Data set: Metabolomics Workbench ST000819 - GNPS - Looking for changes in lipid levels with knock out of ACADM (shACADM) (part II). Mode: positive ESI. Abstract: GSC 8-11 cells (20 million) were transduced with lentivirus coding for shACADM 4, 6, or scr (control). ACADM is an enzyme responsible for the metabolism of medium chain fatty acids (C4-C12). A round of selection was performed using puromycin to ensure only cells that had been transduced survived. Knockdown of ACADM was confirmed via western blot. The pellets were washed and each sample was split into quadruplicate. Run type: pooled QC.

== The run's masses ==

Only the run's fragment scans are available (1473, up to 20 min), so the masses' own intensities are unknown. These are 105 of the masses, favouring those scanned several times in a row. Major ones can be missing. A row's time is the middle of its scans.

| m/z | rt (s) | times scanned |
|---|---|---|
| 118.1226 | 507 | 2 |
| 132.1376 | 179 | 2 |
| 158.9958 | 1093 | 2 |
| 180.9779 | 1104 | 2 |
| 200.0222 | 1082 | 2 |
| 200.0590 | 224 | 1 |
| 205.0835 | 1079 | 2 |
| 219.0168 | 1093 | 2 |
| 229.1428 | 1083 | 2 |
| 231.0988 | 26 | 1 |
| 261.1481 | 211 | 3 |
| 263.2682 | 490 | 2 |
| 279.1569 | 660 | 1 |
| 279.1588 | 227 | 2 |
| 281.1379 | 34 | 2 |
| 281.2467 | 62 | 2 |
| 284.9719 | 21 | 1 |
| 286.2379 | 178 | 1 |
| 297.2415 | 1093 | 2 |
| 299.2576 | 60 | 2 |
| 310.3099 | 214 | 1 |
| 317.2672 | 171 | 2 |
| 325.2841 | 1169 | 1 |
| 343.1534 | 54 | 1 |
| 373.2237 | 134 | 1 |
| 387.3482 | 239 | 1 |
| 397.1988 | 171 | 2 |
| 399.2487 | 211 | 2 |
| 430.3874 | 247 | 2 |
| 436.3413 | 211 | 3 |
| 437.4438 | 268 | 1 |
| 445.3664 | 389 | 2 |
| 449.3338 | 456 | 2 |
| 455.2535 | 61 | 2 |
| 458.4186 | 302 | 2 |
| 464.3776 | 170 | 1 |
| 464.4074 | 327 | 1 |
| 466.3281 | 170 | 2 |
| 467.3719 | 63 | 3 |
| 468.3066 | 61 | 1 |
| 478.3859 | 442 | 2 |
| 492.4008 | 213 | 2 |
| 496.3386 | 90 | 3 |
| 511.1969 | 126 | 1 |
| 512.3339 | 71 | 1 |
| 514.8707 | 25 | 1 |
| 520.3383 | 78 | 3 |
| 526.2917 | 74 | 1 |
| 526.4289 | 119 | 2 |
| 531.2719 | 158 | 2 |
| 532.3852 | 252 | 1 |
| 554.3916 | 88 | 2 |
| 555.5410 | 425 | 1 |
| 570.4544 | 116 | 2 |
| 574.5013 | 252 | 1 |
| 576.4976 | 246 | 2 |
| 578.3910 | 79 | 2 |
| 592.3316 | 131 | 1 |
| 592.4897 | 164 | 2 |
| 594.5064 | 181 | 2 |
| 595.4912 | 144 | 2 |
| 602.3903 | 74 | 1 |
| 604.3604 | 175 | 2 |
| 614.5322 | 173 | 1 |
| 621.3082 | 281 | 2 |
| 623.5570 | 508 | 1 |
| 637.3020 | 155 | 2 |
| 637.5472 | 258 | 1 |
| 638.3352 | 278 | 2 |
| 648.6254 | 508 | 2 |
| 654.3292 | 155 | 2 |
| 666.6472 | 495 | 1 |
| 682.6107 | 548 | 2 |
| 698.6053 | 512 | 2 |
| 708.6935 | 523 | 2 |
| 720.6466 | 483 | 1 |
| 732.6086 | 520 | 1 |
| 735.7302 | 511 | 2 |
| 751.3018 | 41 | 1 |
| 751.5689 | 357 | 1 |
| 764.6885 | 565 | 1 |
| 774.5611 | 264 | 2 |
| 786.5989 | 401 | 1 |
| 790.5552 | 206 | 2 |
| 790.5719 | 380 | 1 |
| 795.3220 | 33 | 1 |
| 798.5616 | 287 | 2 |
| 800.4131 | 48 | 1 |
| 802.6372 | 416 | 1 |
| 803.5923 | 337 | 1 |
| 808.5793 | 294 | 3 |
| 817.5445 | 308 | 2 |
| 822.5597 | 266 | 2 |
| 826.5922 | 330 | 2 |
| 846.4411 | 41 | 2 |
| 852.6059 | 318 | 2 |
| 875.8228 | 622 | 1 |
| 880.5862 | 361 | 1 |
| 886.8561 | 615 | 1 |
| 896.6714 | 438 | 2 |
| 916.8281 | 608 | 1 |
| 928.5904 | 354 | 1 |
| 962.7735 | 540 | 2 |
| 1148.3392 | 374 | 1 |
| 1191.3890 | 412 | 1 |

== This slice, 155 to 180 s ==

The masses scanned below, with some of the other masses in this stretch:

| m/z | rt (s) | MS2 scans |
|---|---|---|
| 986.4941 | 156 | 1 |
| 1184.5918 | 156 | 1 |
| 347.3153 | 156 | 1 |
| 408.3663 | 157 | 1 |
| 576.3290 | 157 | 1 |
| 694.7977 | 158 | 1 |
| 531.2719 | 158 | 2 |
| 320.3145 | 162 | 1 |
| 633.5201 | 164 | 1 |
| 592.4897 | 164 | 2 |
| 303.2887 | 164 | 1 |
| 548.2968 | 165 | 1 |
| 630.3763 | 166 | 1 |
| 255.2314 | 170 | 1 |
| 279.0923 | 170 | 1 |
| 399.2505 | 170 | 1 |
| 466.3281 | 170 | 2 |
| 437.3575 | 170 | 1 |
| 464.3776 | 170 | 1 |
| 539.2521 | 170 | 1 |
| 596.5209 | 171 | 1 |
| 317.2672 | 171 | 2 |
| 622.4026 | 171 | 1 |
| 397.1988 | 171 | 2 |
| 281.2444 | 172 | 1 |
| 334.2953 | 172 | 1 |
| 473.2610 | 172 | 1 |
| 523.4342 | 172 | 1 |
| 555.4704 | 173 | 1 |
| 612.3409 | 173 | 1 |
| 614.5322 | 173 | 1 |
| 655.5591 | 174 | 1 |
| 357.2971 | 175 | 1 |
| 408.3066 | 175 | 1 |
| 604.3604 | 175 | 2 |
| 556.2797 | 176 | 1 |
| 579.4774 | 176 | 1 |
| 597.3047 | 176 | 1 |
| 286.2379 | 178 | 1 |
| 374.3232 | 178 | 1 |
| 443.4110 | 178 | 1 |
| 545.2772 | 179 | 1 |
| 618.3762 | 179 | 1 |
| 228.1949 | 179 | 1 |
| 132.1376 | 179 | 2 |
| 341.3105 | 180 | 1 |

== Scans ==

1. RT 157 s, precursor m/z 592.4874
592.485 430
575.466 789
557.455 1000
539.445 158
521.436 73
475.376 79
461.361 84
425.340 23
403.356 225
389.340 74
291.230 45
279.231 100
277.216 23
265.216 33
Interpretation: C36H66NO5+; most likely C36H62O5 as [M+NH4]+. No structure assigned.
Peak formulas, by exact mass: 279.231 = C18H31O2+; 291.230 = C19H31O2+; 389.340 = C26H45O2+; 403.356 = C27H47O2+; 461.361 = C29H49O4+; 475.376 = C30H51O4+; 521.436 = C36H57O2+; 539.445 = C36H59O3+ loss of 2 H2O + NH3; 557.455 = C36H61O4+ loss of H2O + NH3; 575.466 = C36H63O5+ loss of NH3

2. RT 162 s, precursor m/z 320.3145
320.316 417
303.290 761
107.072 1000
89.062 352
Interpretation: [M+NH4]+ of C18H38O3; a weak lead is 2-(2-tetradecoxyethoxy)ethanol, CCCCCCCCCCCCCCOCCOCCO or something close to it.
Peak formulas, by exact mass: 107.072 = C4H11O3+; 303.290 = C18H39O3+ loss of NH3; 320.316 = C18H42NO3+ (precursor)

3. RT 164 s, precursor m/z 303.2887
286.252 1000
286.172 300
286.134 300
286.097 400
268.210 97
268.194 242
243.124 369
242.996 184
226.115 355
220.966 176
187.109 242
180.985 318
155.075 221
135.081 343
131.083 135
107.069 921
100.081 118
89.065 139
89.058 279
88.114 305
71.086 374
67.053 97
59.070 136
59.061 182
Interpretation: Elutes with scan 2, and the two masses fit one molecule, C18H38O3, as [M+NH4]+ there and [M+H]+ here. So this ion is probably C18H39O3+.

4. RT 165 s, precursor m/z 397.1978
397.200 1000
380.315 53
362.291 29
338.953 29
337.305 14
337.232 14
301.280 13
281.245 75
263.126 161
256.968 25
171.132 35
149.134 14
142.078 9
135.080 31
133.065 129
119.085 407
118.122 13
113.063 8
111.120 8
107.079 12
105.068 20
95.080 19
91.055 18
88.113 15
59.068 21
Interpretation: C24H29O5+; most likely C24H28O5 as [M+H]+. No structure assigned. This scan alone may not settle the call.
Peak formulas, by exact mass: 91.055 = C7H7+; 119.085 = C9H11+; 133.065 = C9H9O+; 135.080 = C9H11O+; 263.126 = C15H19O4+; 397.200 = C24H29O5+ (precursor)
Chance of each structure for C24H30O6 [M+H-H2O]+: Dimethyldibenzylidene sorbitol, Cc1ccc(C2OC3COC(c4ccc(C)c(C)c4)OC3C(C(O)CO)O2)cc1C (0.17); Cc1ccc(C)c(C2OC3COC(c4cc(C)ccc4C)OC3C(C(O)CO)O2)c1 (0.04); other (0.79)

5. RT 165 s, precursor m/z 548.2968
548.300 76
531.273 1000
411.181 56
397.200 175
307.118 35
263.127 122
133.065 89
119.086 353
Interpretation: C33H42NO6+; most likely C33H38O6 as [M+NH4]+. No structure assigned.
Peak formulas, by exact mass: 119.086 = C9H11+; 133.065 = C9H9O+; 263.127 = C15H19O4+; 397.200 = C24H29O5+; 411.181 = C24H27O6+; 531.273 = C33H39O6+ loss of NH3; 548.300 = C33H42NO6+ (precursor)

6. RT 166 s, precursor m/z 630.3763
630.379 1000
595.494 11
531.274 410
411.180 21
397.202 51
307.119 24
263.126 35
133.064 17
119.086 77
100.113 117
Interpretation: Fragments with one fitting formula: 119.086 C9H11+, 100.113 C6H14N+.

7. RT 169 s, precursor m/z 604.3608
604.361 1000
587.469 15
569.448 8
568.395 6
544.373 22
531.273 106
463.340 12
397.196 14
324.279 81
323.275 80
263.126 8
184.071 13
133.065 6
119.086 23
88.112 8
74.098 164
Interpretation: Fragments with one fitting formula: 119.086 C9H11+, 88.112 C5H14N+.

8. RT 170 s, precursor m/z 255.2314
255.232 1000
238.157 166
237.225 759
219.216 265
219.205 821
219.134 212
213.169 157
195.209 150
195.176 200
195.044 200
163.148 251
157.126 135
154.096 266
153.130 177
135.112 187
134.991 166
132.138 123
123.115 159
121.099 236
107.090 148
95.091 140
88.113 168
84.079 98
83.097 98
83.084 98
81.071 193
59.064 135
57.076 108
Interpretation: Unknown.

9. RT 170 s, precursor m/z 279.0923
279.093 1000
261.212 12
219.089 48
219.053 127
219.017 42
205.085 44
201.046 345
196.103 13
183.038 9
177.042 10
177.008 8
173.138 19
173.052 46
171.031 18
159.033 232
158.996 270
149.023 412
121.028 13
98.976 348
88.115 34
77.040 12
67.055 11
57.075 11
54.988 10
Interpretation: Composition C18H16OP+; not identified further. Much of the strong signal is not assigned to this ion.

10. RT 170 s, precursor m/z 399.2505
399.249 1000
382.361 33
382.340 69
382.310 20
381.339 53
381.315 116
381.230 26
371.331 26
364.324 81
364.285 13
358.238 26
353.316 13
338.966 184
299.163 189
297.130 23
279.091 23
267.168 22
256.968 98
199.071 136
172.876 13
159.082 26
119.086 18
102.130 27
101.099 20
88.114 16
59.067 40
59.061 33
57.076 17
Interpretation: [M+H]+ of C18H39O7P; best candidate, uncertain: Tri(butoxyethyl)phosphate, CCCCOCCOP(=O)(OCCOCCCC)OCCOCCCC.

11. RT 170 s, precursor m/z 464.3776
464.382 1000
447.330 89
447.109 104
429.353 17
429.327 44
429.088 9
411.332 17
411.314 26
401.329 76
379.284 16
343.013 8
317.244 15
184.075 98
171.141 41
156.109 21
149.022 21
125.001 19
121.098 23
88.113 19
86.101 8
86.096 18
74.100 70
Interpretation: Fragments with one fitting formula: 88.113 C5H14N+, 86.096 C5H12N+.

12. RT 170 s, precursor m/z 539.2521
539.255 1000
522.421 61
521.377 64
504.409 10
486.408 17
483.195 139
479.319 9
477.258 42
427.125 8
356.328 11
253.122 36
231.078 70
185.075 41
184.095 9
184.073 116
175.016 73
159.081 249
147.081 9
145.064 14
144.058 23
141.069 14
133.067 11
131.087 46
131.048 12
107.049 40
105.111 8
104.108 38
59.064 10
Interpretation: Neutral losses: C4H8 to 483.195. Fragments with one fitting formula: 131.087 C10H11+, 104.108 C5H14NO+. Possible markers: 104.108 (choline).

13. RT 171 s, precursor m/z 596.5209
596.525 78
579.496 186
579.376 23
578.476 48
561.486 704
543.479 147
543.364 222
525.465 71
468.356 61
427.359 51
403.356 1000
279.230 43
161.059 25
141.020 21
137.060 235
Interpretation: Best ion formula, uncertain: C36H70NO5+. This ion alone may not settle the call.
Peak formulas, by exact mass: 137.060 = C8H9O2+; 279.230 = C18H31O2+; 525.465 = C36H61O2+; 543.479 = C36H63O3+ loss of 2 H2O + NH3; 561.486 = C36H65O4+ loss of H2O + NH3; 579.496 = C36H67O5+ loss of NH3; 596.525 = C36H70NO5+ (precursor)

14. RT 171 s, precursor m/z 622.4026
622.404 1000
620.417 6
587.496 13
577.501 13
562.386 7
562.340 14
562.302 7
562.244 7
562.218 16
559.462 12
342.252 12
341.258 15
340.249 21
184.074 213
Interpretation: Likely the lipid PC 23:1;O (C31H60NO9P, [M+H]+).
Peak formulas, by exact mass: 184.074 = C5H15NO4P+; 340.249 = C19H34NO4+; 622.404 = C31H61NO9P+ (precursor)

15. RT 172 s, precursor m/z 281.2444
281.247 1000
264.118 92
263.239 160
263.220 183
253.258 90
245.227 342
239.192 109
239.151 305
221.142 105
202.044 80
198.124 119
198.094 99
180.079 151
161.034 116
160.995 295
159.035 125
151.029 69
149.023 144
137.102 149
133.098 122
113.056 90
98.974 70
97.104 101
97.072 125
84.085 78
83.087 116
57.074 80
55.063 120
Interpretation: Best ion formula, uncertain: C18H33O2+. This scan alone may not settle the call.

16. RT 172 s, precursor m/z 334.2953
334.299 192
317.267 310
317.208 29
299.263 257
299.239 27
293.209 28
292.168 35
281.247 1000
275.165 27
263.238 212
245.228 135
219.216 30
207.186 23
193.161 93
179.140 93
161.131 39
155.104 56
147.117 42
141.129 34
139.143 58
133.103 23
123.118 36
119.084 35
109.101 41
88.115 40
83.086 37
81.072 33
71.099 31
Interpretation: Likely 9,10-Dihydroxystearic acid, CCCCCCCCC(O)C(O)CCCCCCCC(=O)O or a close isomer (C18H36O4, [M+NH4]+). Likely class: Fatty Acyls.
Peak formulas, by exact mass: 109.101 = C8H13+; 147.117 = C11H15+; 245.228 = C18H29+; 263.238 = C18H31O+; 281.247 = C18H33O2+ loss of 2 H2O + NH3; 317.267 = C18H37O4+ loss of NH3; 334.299 = C18H40NO4+ (precursor)

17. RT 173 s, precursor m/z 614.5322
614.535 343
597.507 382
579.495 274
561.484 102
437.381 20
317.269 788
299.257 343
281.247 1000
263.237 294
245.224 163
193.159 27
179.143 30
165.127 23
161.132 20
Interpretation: C36H72NO6+; most likely C36H68O6 as [M+NH4]+. No structure assigned.
Peak formulas, by exact mass: 263.237 = C18H31O+; 281.247 = C18H33O2+; 299.257 = C18H35O3+; 317.269 = C18H37O4+; 579.495 = C36H67O5+ loss of H2O + NH3; 597.507 = C36H69O6+ loss of NH3; 614.535 = C36H72NO6+ (precursor)

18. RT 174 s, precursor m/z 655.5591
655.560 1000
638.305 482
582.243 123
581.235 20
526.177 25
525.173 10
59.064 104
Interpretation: Composition C38H75N2O6+; not identified further. This ion alone may not settle the call.

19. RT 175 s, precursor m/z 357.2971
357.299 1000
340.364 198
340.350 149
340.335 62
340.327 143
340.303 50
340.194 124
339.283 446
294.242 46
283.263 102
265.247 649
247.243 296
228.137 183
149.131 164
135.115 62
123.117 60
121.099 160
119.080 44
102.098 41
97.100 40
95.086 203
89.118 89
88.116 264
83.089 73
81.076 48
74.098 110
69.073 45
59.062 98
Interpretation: Composition C21H41O4+; not identified further.

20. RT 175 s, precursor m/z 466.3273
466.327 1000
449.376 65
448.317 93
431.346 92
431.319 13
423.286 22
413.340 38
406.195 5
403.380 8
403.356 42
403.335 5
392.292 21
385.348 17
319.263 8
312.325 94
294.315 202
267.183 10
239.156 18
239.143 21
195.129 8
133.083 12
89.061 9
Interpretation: Likely the lipid LPE O-18:1 (C23H48NO6P, [M+H]+).
Peak formulas, by exact mass: 239.143 = C17H19O+; 294.315 = C20H40N+; 312.325 = C20H42NO+; 392.292 = C20H43NO4P+ loss of C3H6O2; 423.286 = C21H44O6P+ loss of C2H5N; 448.317 = C23H47NO5P+ loss of H2O; 466.327 = C23H49NO6P+ (precursor)

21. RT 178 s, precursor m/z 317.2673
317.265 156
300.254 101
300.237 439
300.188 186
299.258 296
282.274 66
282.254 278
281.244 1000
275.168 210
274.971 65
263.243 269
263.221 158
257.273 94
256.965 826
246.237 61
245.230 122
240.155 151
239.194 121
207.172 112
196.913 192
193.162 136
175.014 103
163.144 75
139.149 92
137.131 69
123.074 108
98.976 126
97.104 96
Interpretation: Comes out with scan 16, and the two masses fit one molecule, C18H36O4, as [M+NH4]+ there and [M+H]+ here. That would make the ion C18H37O4+.

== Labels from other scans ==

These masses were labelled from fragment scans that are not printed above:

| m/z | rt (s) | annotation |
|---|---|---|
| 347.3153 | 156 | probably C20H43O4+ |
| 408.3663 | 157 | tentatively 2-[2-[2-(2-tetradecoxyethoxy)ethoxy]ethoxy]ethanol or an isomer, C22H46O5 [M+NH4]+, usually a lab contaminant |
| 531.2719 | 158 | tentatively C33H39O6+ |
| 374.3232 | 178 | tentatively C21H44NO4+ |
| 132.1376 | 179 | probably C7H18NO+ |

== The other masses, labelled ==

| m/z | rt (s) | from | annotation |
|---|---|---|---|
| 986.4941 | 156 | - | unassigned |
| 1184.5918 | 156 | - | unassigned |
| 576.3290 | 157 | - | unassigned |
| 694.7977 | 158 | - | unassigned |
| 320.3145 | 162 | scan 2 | tentatively 2-(2-tetradecoxyethoxy)ethanol or an isomer, C18H38O3 [M+NH4]+, usually a lab contaminant |
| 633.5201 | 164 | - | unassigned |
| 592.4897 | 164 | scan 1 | probably C36H62O5 [M+NH4]+ |
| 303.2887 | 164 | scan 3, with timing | probably [M+H]+ of the molecule that gives 320.3145 (tentatively 2-(2-tetradecoxyethoxy)ethanol or an isomer), usually a lab contaminant |
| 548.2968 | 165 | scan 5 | probably C33H38O6 [M+NH4]+ |
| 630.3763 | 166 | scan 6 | unassigned |
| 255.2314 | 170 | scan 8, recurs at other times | unassigned (perhaps background, or a peak's tail) |
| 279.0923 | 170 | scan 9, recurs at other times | probably C18H16OP+ (the spectrum may be mixed) (perhaps background, or a peak's tail) |
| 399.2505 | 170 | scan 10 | tentatively Tri(butoxyethyl)phosphate, C18H39O7P [M+H]+, usually a lab contaminant |
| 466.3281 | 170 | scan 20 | likely LPE O-18:1, C23H48NO6P [M+H]+ |
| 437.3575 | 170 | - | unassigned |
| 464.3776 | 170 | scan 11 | unassigned |
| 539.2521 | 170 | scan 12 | unassigned |
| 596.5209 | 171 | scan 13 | tentatively C36H70NO5+ |
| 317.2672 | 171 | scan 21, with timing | probably [M+H]+ of the molecule that gives 334.2953 (likely 9,10-Dihydroxystearic acid or an isomer) |
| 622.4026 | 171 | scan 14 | likely PC 23:1;O, C31H60NO9P [M+H]+ |
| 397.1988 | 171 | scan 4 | probably C24H28O5 [M+H]+ |
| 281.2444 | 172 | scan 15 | tentatively C18H33O2+ |
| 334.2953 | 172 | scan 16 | likely 9,10-Dihydroxystearic acid or an isomer, C18H36O4 [M+NH4]+ |
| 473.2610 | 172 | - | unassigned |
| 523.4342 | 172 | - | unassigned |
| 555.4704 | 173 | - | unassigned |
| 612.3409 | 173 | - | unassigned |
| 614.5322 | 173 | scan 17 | probably C36H68O6 [M+NH4]+ |
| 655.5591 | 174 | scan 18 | probably C38H75N2O6+ |
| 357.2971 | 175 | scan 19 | probably C21H41O4+ |
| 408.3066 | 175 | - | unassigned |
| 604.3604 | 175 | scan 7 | unassigned |
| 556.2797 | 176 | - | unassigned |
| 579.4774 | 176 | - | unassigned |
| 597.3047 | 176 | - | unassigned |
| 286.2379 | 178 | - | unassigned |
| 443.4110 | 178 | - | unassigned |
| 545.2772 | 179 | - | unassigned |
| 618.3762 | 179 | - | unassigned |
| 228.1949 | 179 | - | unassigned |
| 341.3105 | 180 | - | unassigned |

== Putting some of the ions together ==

- At 162 s, 2 masses probably come from one molecule, tentatively 2-(2-tetradecoxyethoxy)ethanol or an isomer (C18H38O3), usually a lab contaminant: 320.3145 [M+NH4]+ and 303.2887 [M+H]+.
- At 172 s, 2 masses probably come from one molecule, likely 9,10-Dihydroxystearic acid or an isomer (C18H36O4): 334.2953 [M+NH4]+ and 317.2672 [M+H]+.